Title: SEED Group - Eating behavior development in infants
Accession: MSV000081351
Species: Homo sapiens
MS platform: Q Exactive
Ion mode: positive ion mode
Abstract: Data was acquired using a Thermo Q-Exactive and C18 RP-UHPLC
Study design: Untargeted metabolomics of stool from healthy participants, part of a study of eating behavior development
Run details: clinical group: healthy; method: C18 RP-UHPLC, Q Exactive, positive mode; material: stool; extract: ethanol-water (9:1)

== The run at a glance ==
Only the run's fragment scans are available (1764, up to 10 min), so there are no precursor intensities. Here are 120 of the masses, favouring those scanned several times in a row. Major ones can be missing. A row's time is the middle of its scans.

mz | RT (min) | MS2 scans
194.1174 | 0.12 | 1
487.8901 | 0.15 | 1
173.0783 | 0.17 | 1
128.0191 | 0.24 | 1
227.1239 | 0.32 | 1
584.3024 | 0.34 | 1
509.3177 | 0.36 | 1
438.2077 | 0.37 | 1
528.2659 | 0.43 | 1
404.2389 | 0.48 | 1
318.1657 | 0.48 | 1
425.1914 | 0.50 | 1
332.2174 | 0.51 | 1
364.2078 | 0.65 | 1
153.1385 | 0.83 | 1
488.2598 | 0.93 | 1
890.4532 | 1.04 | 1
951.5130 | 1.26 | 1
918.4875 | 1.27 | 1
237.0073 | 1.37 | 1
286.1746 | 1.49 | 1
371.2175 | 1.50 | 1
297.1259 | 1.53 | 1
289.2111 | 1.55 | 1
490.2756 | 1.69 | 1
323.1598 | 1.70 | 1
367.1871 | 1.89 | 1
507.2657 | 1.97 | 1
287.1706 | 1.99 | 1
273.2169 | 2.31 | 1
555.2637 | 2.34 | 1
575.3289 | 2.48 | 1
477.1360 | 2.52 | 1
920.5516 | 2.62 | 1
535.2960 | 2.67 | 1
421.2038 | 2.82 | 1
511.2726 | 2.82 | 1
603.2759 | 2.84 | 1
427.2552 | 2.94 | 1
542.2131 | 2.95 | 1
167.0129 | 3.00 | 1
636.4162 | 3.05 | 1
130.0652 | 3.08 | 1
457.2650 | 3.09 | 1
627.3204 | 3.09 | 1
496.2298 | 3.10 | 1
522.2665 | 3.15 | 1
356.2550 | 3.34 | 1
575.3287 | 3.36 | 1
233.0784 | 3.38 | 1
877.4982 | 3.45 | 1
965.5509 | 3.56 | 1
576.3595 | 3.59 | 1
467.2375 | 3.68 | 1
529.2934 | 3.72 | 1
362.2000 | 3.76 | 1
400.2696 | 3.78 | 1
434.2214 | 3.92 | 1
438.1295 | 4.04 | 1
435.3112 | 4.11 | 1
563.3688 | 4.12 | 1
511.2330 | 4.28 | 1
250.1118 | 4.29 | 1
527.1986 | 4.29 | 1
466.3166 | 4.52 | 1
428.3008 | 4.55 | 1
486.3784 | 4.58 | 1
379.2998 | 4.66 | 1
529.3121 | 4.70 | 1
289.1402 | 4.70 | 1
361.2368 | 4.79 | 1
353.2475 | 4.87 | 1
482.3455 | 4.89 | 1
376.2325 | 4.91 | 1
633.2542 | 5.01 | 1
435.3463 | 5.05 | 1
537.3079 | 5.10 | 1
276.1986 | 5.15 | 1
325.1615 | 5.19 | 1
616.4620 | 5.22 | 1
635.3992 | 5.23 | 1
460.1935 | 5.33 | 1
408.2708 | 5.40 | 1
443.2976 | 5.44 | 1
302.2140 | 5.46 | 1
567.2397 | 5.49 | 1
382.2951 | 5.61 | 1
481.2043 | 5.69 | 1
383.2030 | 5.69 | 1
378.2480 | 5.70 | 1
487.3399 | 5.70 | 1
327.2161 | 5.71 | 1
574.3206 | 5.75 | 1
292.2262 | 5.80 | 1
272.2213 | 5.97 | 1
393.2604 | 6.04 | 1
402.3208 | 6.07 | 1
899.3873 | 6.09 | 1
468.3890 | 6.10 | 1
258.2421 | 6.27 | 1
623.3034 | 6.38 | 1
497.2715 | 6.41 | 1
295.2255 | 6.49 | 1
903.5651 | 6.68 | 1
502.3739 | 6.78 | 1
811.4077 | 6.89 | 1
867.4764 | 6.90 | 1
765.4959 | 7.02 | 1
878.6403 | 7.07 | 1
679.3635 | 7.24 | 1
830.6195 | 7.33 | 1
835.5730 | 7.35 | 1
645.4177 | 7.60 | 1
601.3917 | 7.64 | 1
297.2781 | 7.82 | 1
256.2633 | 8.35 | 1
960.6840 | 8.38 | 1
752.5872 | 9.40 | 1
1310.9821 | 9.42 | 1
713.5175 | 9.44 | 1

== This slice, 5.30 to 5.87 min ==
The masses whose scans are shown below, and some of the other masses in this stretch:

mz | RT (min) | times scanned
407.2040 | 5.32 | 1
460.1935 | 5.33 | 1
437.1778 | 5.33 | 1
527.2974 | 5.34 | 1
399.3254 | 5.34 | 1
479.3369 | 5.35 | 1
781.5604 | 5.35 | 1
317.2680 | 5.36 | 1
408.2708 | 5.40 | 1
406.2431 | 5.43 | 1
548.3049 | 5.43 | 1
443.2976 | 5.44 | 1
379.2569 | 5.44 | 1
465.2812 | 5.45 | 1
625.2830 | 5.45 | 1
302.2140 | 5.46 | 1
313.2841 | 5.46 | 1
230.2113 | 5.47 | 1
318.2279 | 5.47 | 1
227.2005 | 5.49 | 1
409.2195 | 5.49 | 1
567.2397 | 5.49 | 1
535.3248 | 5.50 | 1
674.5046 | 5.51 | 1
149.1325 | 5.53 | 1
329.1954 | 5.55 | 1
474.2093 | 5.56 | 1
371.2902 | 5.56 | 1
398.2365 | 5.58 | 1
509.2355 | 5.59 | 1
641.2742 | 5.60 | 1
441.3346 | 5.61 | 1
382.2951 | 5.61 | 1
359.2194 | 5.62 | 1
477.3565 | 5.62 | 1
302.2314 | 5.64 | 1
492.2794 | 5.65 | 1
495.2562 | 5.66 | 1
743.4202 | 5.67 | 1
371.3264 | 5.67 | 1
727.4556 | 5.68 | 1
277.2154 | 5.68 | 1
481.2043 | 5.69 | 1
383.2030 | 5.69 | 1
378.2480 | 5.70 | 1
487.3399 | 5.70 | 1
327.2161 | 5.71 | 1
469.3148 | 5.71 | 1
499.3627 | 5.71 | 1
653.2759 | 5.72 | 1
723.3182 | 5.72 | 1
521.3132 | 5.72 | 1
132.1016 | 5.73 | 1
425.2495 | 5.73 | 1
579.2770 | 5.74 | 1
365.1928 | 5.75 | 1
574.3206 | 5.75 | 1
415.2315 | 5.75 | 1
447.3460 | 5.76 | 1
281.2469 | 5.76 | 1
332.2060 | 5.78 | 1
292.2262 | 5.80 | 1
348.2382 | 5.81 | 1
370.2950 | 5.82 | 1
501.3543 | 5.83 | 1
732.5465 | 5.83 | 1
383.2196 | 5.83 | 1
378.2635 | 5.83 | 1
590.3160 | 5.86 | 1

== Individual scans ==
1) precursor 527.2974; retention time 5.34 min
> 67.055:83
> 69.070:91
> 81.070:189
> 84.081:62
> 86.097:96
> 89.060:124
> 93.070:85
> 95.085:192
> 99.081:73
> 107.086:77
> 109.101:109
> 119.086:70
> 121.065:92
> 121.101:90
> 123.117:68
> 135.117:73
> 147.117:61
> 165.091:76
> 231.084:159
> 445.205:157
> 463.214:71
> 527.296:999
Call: Small ions: 147.117 C11H15+, 135.117 C10H15+, 123.117 C9H15+, 121.101 C9H13+, 119.086 C9H11+, 109.101 C8H13+, 107.086 C8H11+, 99.081 C6H11O+, 95.085 C7H11+, 93.070 C7H9+, 89.060 C4H9O2+, 86.097 C5H12N+, 84.081 C5H10N+, 81.070 C6H9+, 69.070 C5H9+, 67.055 C5H7+.

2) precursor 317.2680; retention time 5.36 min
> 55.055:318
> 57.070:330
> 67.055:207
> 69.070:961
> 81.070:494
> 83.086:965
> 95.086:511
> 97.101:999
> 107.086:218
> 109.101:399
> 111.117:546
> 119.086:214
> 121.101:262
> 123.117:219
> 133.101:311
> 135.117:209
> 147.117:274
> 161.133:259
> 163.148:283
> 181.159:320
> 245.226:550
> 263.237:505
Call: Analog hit: Methyl 12-hydroxyoctadecanoate | CCCCCCC(O)CCCCCCCCCCC(=O)OC | [M+H]+ | delta +1.9793 | +O -CH2. That gives C18H36O4 ([M+H]+). Treat the relationship as a lead only.
Assigned peaks: m/z 55.055 C4H7+ | m/z 57.070 C4H9+ | m/z 67.055 C5H7+ | m/z 69.070 C5H9+ | m/z 81.070 C6H9+ | m/z 83.086 C6H11+ | m/z 95.086 C7H11+ | m/z 97.101 C7H13+ | m/z 107.086 C8H11+ | m/z 109.101 C8H13+ | m/z 111.117 C8H15+ | m/z 121.101 C9H13+ | m/z 123.117 C9H15+ | m/z 135.117 C10H15+ | m/z 163.148 C12H19+

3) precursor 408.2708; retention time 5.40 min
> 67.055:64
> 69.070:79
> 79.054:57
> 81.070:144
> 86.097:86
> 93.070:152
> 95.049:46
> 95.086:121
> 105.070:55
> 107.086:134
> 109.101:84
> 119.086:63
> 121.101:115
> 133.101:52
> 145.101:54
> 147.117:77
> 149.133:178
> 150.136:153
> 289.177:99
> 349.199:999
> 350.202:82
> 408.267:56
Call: Ion formula C21H39NNaO5+; adduct and structure open. This ion alone may not settle the call.
Assigned peaks: m/z 67.055 C5H7+ | m/z 69.070 C5H9+ | m/z 79.054 C6H7+ | m/z 81.070 C6H9+ | m/z 86.097 C5H12N+ | m/z 93.070 C7H9+ | m/z 95.049 C6H7O+ | m/z 95.086 C7H11+ | m/z 105.070 C8H9+ | m/z 107.086 C8H11+ | m/z 109.101 C8H13+ | m/z 119.086 C9H11+ | m/z 121.101 C9H13+ | m/z 133.101 C10H13+ | m/z 145.101 C11H13+ | m/z 147.117 C11H15+ | m/z 149.133 C11H17+ | m/z 289.177 C16H26NaO3+ | m/z 349.199 C18H30NaO5+ loss of C3H9N

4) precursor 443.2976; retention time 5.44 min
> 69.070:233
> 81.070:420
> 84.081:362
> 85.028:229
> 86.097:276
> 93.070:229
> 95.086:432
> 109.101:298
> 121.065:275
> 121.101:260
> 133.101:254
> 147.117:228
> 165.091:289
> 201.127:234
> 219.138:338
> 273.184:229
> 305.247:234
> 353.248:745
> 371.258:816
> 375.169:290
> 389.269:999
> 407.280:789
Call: Small ions: 147.117 C11H15+, 133.101 C10H13+, 121.101 C9H13+, 109.101 C8H13+, 95.086 C7H11+, 93.070 C7H9+, 86.097 C5H12N+, 85.028 C4H5O2+, 84.081 C5H10N+, 81.070 C6H9+, 69.070 C5H9+.

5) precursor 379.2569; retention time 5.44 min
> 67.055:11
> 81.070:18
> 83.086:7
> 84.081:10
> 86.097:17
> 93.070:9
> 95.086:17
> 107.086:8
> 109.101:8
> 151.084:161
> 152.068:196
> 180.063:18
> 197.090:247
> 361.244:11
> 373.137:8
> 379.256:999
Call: Likely formula C19H36N2O4 ([M+Na]+, ion C19H36N2NaO4+).
Assigned peaks: m/z 67.055 C5H7+ | m/z 81.070 C6H9+ | m/z 84.081 C5H10N+ | m/z 86.097 C5H12N+ | m/z 95.086 C7H11+ | m/z 151.084 C6H12N2NaO+ | m/z 152.068 C6H11NNaO2+ | m/z 180.063 C7H11NNaO3+ | m/z 197.090 C7H14N2NaO3+ | m/z 379.256 C19H36N2NaO4+ (precursor)
Ranked candidates for C19H36N2O4 [M+Na]+: 13% CCCCCCCCCCCC(=O)NC(CCCNC(C)=O)C(=O)O (in silico) | 4% 2-(dodecanoylamino)-5-(ethylamino)-5-oxopentanoic acid, CCCCCCCCCCCC(=O)NC(CCC(=O)NCC)C(=O)O | 83% not listed

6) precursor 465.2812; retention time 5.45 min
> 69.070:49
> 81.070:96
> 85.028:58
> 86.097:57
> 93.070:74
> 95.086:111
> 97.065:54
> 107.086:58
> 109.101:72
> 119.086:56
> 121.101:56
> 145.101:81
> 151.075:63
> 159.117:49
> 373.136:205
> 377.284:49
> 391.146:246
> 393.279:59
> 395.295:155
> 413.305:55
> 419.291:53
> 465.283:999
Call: Small ions: 159.117 C12H15+, 145.101 C11H13+, 121.101 C9H13+, 119.086 C9H11+, 109.101 C8H13+, 107.086 C8H11+, 97.065 C6H9O+, 95.086 C7H11+, 93.070 C7H9+, 86.097 C5H12N+, 85.028 C4H5O2+, 81.070 C6H9+, 69.070 C5H9+.

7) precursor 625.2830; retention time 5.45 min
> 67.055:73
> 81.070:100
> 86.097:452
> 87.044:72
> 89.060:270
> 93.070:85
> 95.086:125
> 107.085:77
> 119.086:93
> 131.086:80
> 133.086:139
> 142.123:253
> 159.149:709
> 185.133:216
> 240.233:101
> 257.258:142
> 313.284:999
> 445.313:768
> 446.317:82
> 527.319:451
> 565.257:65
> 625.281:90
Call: Small ions: 159.149 C8H19N2O+, 142.123 C8H16NO+, 133.086 C6H13O3+, 131.086 C10H11+, 119.086 C9H11+, 107.085 C8H11+, 95.086 C7H11+, 93.070 C7H9+, 89.060 C4H9O2+, 87.044 C4H7O2+, 86.097 C5H12N+, 81.070 C6H9+, 67.055 C5H7+.

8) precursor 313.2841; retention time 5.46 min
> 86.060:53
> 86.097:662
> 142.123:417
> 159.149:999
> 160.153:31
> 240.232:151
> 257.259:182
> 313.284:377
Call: Formula only (level 4): ion C18H37N2O2+; adduct uncertain.
Assigned peaks: m/z 86.060 C4H8NO+ | m/z 86.097 C5H12N+ | m/z 142.123 C8H16NO+ | m/z 159.149 C8H19N2O+ | m/z 240.232 C15H30NO+ loss of C3H7NO | m/z 257.259 C15H33N2O+ loss of C3H4O | m/z 313.284 C18H37N2O2+ (precursor)

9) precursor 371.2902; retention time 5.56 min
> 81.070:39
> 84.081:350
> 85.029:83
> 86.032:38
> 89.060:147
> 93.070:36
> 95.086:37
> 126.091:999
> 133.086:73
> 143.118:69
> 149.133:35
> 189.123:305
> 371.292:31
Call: Likely formula C20H38N2O4 ([M+H]+, ion C20H39N2O4+).
Assigned peaks: m/z 84.081 C5H10N+ | m/z 85.029 C4H5O2+ | m/z 126.091 C7H12NO+ | m/z 143.118 C7H15N2O+ | m/z 189.123 C8H17N2O3+ | m/z 371.292 C20H39N2O4+ (precursor)
Ranked candidates for C20H38N2O4 [M+H]+: 35% 2-acetamido-6-(dodecanoylamino)hexanoic acid, CCCCCCCCCCCC(=O)NCCCCC(NC(C)=O)C(=O)O | 15% CCCCCCCCCCCC(=O)NC(CCCCNC(C)=O)C(=O)O (in silico) | 50% not listed

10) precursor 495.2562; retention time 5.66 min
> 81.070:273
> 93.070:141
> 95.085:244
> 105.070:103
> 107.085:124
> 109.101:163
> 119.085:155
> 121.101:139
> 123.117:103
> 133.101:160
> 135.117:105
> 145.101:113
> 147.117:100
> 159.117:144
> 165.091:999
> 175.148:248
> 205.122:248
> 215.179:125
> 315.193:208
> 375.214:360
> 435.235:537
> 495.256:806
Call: Likely formula C24H40O9 ([M+Na]+, ion C24H40NaO9+). A better scan would help confirm this.
Assigned peaks: m/z 81.070 C6H9+ | m/z 93.070 C7H9+ | m/z 95.085 C7H11+ | m/z 105.070 C8H9+ | m/z 107.085 C8H11+ | m/z 109.101 C8H13+ | m/z 119.085 C9H11+ | m/z 121.101 C9H13+ | m/z 123.117 C9H15+ | m/z 133.101 C10H13+ | m/z 135.117 C10H15+ | m/z 145.101 C11H13+ | m/z 147.117 C11H15+ | m/z 159.117 C12H15+ | m/z 165.091 C10H13O2+ | m/z 175.148 C13H19+ | m/z 205.122 C13H17O2+ | m/z 215.179 C16H23+ | m/z 315.193 C18H28NaO3+ | m/z 375.214 C20H32NaO5+ | m/z 435.235 C22H36NaO7+ loss of C2H4O2 | m/z 495.256 C24H40NaO9+ (precursor)

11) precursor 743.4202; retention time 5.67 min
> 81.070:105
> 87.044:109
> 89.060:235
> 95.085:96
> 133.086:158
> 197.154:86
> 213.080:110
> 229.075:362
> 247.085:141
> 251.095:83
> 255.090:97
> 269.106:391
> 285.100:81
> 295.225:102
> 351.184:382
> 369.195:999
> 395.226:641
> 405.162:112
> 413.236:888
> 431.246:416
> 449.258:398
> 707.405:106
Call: Best ion formula, uncertain: C36H64NaO14+. This ion alone may not settle the call.

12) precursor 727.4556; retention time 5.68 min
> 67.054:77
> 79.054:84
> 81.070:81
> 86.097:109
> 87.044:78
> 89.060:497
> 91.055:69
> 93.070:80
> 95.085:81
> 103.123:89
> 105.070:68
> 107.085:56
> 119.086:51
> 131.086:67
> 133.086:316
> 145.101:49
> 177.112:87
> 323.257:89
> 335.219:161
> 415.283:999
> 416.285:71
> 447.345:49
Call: Small ions: 133.086 C6H13O3+, 131.086 C10H11+, 119.086 C9H11+, 107.085 C8H11+, 105.070 C8H9+, 103.123 C5H15N2+, 95.085 C7H11+, 93.070 C7H9+, 91.055 C7H7+, 89.060 C4H9O2+, 87.044 C4H7O2+, 86.097 C5H12N+, 81.070 C6H9+, 79.054 C6H7+, 67.054 C5H7+.

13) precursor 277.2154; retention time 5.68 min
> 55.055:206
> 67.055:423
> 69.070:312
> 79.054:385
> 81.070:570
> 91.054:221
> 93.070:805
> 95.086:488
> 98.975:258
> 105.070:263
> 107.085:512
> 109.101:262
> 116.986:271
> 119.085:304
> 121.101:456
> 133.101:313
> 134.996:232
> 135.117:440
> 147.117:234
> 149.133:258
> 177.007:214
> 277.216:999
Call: [M+H]+ of FA 18:4, C18H28O2; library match, given at the level the spectrum supports. The chain is known only by its carbons and double bonds.
Assigned peaks: m/z 55.055 C4H7+ | m/z 67.055 C5H7+ | m/z 69.070 C5H9+ | m/z 79.054 C6H7+ | m/z 81.070 C6H9+ | m/z 91.054 C7H7+ | m/z 93.070 C7H9+ | m/z 95.086 C7H11+ | m/z 105.070 C8H9+ | m/z 107.085 C8H11+ | m/z 109.101 C8H13+ | m/z 119.085 C9H11+ | m/z 121.101 C9H13+ | m/z 133.101 C10H13+ | m/z 135.117 C10H15+ | m/z 147.117 C11H15+ | m/z 149.133 C11H17+ | m/z 277.216 C18H29O2+ (precursor)

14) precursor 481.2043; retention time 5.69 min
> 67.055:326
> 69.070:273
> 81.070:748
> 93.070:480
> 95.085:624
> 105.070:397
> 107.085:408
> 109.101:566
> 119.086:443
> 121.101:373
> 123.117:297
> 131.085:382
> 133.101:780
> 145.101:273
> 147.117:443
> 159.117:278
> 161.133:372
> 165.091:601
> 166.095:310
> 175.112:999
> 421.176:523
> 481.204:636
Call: Small ions: 161.133 C12H17+, 159.117 C12H15+, 147.117 C11H15+, 145.101 C11H13+, 133.101 C10H13+, 131.085 C10H11+, 123.117 C9H15+, 121.101 C9H13+, 119.086 C9H11+, 109.101 C8H13+, 107.085 C8H11+, 105.070 C8H9+, 95.085 C7H11+, 93.070 C7H9+, 81.070 C6H9+, 69.070 C5H9+, 67.055 C5H7+.

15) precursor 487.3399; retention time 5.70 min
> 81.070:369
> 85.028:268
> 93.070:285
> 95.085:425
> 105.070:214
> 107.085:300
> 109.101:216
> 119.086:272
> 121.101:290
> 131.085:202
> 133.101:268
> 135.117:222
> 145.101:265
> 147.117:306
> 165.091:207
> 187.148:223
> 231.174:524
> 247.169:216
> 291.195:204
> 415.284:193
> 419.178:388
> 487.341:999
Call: Best ion formula, uncertain: C30H47O5+.
Assigned peaks: m/z 81.070 C6H9+ | m/z 85.028 C4H5O2+ | m/z 93.070 C7H9+ | m/z 95.085 C7H11+ | m/z 105.070 C8H9+ | m/z 107.085 C8H11+ | m/z 109.101 C8H13+ | m/z 119.086 C9H11+ | m/z 121.101 C9H13+ | m/z 131.085 C10H11+ | m/z 133.101 C10H13+ | m/z 135.117 C10H15+ | m/z 145.101 C11H13+ | m/z 147.117 C11H15+ | m/z 165.091 C10H13O2+ | m/z 187.148 C14H19+ | m/z 231.174 C16H23O+ | m/z 247.169 C16H23O2+ | m/z 291.195 C18H27O3+ | m/z 415.284 C26H39O4+ loss of C4H8O | m/z 487.341 C30H47O5+ (precursor)

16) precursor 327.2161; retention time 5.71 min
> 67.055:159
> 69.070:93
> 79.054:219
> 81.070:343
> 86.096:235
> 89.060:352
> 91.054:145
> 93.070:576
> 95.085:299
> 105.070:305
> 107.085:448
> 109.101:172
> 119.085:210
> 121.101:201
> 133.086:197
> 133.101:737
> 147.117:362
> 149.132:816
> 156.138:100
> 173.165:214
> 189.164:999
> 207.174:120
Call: Small ions: 149.132 C11H17+, 147.117 C11H15+, 133.101 C10H13+, 133.086 C6H13O3+, 121.101 C9H13+, 119.085 C9H11+, 109.101 C8H13+, 107.085 C8H11+, 105.070 C8H9+, 95.085 C7H11+, 93.070 C7H9+, 91.054 C7H7+, 89.060 C4H9O2+, 86.096 C5H12N+, 81.070 C6H9+, 79.054 C6H7+, 69.070 C5H9+, 67.055 C5H7+.

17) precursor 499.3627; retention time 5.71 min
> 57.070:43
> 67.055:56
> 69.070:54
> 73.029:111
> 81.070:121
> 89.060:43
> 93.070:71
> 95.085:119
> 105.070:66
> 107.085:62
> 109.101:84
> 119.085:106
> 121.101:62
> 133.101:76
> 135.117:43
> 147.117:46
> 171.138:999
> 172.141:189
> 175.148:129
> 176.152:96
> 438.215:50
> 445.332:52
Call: Small ions: 133.101 C10H13+, 121.101 C9H13+, 119.085 C9H11+, 109.101 C8H13+, 107.085 C8H11+, 105.070 C8H9+, 95.085 C7H11+, 93.070 C7H9+, 81.070 C6H9+, 73.029 C3H5O2+, 69.070 C5H9+, 67.055 C5H7+. Ranked ion formulas (unconfirmed): C28H51O7+, score 0.49.

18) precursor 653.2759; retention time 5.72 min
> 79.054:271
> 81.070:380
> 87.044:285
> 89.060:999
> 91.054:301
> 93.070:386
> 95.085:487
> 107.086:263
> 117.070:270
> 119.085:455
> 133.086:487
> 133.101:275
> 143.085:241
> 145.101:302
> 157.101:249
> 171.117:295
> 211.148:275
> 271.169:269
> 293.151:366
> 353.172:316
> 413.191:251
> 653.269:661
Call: Small ions: 171.117 C13H15+, 157.101 C12H13+, 145.101 C11H13+, 143.085 C11H11+, 133.101 C10H13+, 133.086 C6H13O3+, 119.085 C9H11+, 117.070 C9H9+, 107.086 C8H11+, 95.085 C7H11+, 93.070 C7H9+, 91.054 C7H7+, 89.060 C4H9O2+, 87.044 C4H7O2+, 81.070 C6H9+, 79.054 C6H7+. Ranked ion formulas (unconfirmed): C27H45N2O16+, score 0.48.

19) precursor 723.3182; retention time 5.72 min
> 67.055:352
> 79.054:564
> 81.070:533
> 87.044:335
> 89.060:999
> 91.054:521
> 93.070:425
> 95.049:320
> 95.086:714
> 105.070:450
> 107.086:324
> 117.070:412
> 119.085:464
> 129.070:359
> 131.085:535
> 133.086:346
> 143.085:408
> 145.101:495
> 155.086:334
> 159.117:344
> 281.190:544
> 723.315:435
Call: Ranked ion formulas (unconfirmed): C31H51N2O17+, score 0.77. Assuming C31H51N2O17+: assigned product ions: 281.190 C20H25O+, 159.117 C12H15+, 155.086 C12H11+, 145.101 C11H13+, 143.085 C11H11+, 133.086 C6H13O3+, 131.085 C10H11+, 129.070 C10H9+, 119.085 C9H11+, 117.070 C9H9+, 107.086 C8H11+, 105.070 C8H9+, 95.086 C7H11+, 95.049 C6H7O+, 93.070 C7H9+, 91.054 C7H7+, 89.060 C4H9O2+, 87.044 C4H7O2+, 81.070 C6H9+, 79.054 C6H7+, 67.055 C5H7+.

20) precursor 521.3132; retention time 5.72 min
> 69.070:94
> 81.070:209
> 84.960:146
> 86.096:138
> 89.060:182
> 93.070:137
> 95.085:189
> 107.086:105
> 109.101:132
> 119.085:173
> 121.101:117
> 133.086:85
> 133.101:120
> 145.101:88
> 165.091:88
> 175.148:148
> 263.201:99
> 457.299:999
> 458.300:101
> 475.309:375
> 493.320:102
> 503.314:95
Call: Mass differences fit CO to 493.320, CH2O2 to 475.309, CH2O2 + H2O to 457.299. Small ions: 145.101 C11H13+, 133.101 C10H13+, 133.086 C6H13O3+, 121.101 C9H13+, 119.085 C9H11+, 109.101 C8H13+, 107.086 C8H11+, 95.085 C7H11+, 93.070 C7H9+, 89.060 C4H9O2+, 86.096 C5H12N+, 81.070 C6H9+, 69.070 C5H9+. Ranked ion formulas (unconfirmed): C28H46N2O5P+, score 0.16; C27H45N4O4S+, score 0.09.

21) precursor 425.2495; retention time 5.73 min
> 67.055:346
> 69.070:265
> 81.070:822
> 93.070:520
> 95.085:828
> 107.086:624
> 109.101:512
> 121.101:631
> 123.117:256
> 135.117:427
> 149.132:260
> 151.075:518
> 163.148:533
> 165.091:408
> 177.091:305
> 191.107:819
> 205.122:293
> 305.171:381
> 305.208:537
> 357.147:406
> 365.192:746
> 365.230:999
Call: Mass differences fit C2H4O2 to 365.230. Small ions: 163.148 C12H19+, 149.132 C11H17+, 135.117 C10H15+, 123.117 C9H15+, 121.101 C9H13+, 109.101 C8H13+, 107.086 C8H11+, 95.085 C7H11+, 93.070 C7H9+, 81.070 C6H9+, 69.070 C5H9+, 67.055 C5H7+.

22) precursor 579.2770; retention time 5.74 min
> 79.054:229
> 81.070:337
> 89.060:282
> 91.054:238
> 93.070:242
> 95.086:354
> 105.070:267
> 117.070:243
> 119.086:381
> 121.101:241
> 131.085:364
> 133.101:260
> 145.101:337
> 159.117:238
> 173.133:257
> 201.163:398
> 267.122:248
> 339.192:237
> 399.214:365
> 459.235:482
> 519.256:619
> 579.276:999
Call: Mass differences fit C2H4O2 to 519.256, C6H12O6 to 399.214. Small ions: 173.133 C13H17+, 159.117 C12H15+, 145.101 C11H13+, 133.101 C10H13+, 131.085 C10H11+, 121.101 C9H13+, 119.086 C9H11+, 117.070 C9H9+, 105.070 C8H9+, 95.086 C7H11+, 93.070 C7H9+, 91.054 C7H7+, 89.060 C4H9O2+, 81.070 C6H9+, 79.054 C6H7+.

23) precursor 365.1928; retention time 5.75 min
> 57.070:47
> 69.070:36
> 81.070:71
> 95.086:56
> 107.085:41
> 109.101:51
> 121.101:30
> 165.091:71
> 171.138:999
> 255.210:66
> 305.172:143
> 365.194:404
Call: Likely formula C18H30O6 ([M+Na]+, ion C18H30NaO6+).
Assigned peaks: m/z 57.070 C4H9+ | m/z 81.070 C6H9+ | m/z 95.086 C7H11+ | m/z 107.085 C8H11+ | m/z 109.101 C8H13+ | m/z 165.091 C10H13O2+ | m/z 171.138 C10H19O2+ | m/z 305.172 C16H26NaO4+ loss of C2H4O2 | m/z 365.194 C18H30NaO6+ (precursor)
Ranked candidates for C18H30O6 [M+Na]+: 16% (5,9-diacetyloxycyclododecyl) acetate, CC(=O)OC1CCCC(OC(C)=O)CCCC(OC(C)=O)CCC1 | 84% not listed

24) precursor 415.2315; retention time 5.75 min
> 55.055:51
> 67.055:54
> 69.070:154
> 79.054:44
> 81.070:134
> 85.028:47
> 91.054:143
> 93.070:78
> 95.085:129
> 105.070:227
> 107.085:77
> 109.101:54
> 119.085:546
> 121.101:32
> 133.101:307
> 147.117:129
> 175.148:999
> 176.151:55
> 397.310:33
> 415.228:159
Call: Likely formula C21H34O8 ([M+H]+, ion C21H35O8+).
Assigned peaks: m/z 55.055 C4H7+ | m/z 67.055 C5H7+ | m/z 69.070 C5H9+ | m/z 79.054 C6H7+ | m/z 81.070 C6H9+ | m/z 85.028 C4H5O2+ | m/z 91.054 C7H7+ | m/z 93.070 C7H9+ | m/z 95.085 C7H11+ | m/z 105.070 C8H9+ | m/z 107.085 C8H11+ | m/z 109.101 C8H13+ | m/z 119.085 C9H11+ | m/z 133.101 C10H13+ | m/z 147.117 C11H15+ | m/z 175.148 C13H19+ | m/z 415.228 C21H35O8+ (precursor)
Ranked candidates for C21H34O8 [M+H]+: 11% CC(=O)OC(C)C=CC1=C(C)CC(OC2OC(CO)C(O)C(O)C2O)CC1(C)C (in silico) | 89% not listed

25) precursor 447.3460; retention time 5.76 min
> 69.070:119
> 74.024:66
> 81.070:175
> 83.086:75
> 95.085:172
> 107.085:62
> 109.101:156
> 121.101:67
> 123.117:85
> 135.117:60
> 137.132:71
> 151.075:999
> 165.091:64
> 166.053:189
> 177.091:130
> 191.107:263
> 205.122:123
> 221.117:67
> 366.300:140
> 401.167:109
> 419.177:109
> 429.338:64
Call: Likely formula C28H46O4 ([M+H]+, ion C28H47O4+).
Assigned peaks: m/z 69.070 C5H9+ | m/z 81.070 C6H9+ | m/z 83.086 C6H11+ | m/z 95.085 C7H11+ | m/z 107.085 C8H11+ | m/z 109.101 C8H13+ | m/z 121.101 C9H13+ | m/z 123.117 C9H15+ | m/z 135.117 C10H15+ | m/z 137.132 C10H17+ | m/z 151.075 C9H11O2+ | m/z 165.091 C10H13O2+ | m/z 177.091 C11H13O2+ | m/z 191.107 C12H15O2+ | m/z 205.122 C13H17O2+ | m/z 221.117 C13H17O3+ | m/z 429.338 C28H45O3+ loss of H2O
Ranked candidates for C28H46O4 [M+H]+: 36% 13'-Carboxy-gamma-tocopherol, Cc1c(O)cc2c(c1C)OC(C)(CCCC(C)CCCC(C)CCCC(C)C(=O)O)CC2 | 5% COc1cc(C)c2c(c1)CCC(C)(CCCC(C)CCCC(C)CCCC(C)C(=O)O)O2 | 59% not listed

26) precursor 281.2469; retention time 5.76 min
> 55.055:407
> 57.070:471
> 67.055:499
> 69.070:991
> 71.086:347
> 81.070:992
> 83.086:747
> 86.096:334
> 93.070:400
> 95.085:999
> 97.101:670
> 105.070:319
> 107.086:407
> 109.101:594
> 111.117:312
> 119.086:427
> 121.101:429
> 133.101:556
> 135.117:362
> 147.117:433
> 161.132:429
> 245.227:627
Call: C18H32O2, seen as [M+H]+: FA 18:2. Double-bond position and branching are not determined.
Assigned peaks: m/z 57.070 C4H9+ | m/z 67.055 C5H7+ | m/z 69.070 C5H9+ | m/z 71.086 C5H11+ | m/z 81.070 C6H9+ | m/z 83.086 C6H11+ | m/z 93.070 C7H9+ | m/z 95.085 C7H11+ | m/z 97.101 C7H13+ | m/z 105.070 C8H9+ | m/z 107.086 C8H11+ | m/z 109.101 C8H13+ | m/z 111.117 C8H15+ | m/z 119.086 C9H11+ | m/z 121.101 C9H13+ | m/z 133.101 C10H13+ | m/z 135.117 C10H15+ | m/z 147.117 C11H15+ | m/z 245.227 C18H29+ loss of 2 H2O

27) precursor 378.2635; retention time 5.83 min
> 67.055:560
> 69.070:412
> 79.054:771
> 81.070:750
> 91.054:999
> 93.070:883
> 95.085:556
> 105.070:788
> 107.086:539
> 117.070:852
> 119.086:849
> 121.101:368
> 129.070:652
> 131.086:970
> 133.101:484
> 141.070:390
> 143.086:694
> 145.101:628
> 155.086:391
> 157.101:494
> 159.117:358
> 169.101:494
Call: Ion formula C22H36NO4+; adduct and structure open.
Assigned peaks: m/z 67.055 C5H7+ | m/z 69.070 C5H9+ | m/z 79.054 C6H7+ | m/z 81.070 C6H9+ | m/z 91.054 C7H7+ | m/z 93.070 C7H9+ | m/z 95.085 C7H11+ | m/z 105.070 C8H9+ | m/z 107.086 C8H11+ | m/z 117.070 C9H9+ | m/z 119.086 C9H11+ | m/z 121.101 C9H13+ | m/z 129.070 C10H9+ | m/z 131.086 C10H11+ | m/z 133.101 C10H13+ | m/z 141.070 C11H9+ | m/z 143.086 C11H11+ | m/z 145.101 C11H13+ | m/z 155.086 C12H11+ | m/z 157.101 C12H13+ | m/z 159.117 C12H15+ | m/z 169.101 C13H13+

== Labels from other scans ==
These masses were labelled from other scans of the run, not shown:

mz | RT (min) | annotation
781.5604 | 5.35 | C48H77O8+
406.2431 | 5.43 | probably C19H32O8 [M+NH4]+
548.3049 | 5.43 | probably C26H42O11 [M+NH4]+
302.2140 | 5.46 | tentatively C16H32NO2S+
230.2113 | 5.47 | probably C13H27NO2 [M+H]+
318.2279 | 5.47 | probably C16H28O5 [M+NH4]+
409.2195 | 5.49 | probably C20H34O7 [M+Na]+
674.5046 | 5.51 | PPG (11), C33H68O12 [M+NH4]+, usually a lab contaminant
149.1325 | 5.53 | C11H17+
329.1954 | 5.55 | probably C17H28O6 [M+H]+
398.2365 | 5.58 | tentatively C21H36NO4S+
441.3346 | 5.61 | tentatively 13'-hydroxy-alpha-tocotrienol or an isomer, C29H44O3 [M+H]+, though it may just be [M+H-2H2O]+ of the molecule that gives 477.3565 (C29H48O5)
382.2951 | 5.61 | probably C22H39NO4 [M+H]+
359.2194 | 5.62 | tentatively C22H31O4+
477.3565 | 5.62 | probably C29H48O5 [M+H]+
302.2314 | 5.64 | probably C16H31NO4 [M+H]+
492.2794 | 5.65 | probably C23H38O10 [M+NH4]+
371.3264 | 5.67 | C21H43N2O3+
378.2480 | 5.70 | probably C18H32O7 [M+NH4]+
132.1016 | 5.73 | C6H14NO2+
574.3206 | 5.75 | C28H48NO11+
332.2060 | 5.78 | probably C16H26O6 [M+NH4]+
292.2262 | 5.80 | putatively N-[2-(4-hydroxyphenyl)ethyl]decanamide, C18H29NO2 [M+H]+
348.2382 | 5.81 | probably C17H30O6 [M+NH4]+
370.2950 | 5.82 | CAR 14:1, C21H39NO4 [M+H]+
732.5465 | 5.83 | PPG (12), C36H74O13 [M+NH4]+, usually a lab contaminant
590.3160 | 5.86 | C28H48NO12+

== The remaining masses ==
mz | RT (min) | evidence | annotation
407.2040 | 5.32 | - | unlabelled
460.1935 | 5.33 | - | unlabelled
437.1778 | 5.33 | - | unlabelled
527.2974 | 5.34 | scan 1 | unlabelled
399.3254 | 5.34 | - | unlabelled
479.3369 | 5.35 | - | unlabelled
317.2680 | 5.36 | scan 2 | probably C18H36O4 [M+H]+
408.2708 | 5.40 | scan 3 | probably C21H39NNaO5+
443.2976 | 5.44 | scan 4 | unlabelled
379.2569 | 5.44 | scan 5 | probably C19H36N2O4 [M+Na]+
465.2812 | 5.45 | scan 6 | unlabelled
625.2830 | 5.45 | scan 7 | unlabelled
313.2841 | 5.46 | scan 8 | C18H37N2O2+
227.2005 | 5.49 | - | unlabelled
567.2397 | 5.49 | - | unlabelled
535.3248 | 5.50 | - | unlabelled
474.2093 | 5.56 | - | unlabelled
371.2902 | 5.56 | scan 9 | probably C20H38N2O4 [M+H]+
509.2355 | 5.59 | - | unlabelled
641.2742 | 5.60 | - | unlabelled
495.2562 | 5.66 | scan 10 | probably C24H40O9 [M+Na]+
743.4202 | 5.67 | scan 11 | tentatively C36H64NaO14+
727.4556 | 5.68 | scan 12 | unlabelled
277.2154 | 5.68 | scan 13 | putatively FA 18:4, C18H28O2 [M+H]+
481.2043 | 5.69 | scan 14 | unlabelled
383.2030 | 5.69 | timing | probably [M+Na]+ of the molecule that gives 378.2480 (C18H32O7)
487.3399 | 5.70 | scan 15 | tentatively C30H47O5+
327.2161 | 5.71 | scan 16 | unlabelled
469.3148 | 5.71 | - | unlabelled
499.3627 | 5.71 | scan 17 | unlabelled
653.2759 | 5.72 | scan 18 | unlabelled
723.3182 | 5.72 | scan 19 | unlabelled
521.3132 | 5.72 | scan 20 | unlabelled
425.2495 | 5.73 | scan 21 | unlabelled
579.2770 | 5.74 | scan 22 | unlabelled
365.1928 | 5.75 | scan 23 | probably C18H30O6 [M+Na]+
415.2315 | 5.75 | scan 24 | probably C21H34O8 [M+H]+
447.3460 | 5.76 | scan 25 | probably C28H46O4 [M+H]+
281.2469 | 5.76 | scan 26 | putatively FA 18:2, C18H32O2 [M+H]+
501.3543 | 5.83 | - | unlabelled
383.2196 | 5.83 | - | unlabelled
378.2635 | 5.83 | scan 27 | C22H36NO4+

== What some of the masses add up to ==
- At 5.70 min, 2 masses probably come from one molecule, C18H32O7: 378.2480 [M+NH4]+ and 383.2030 [M+Na]+.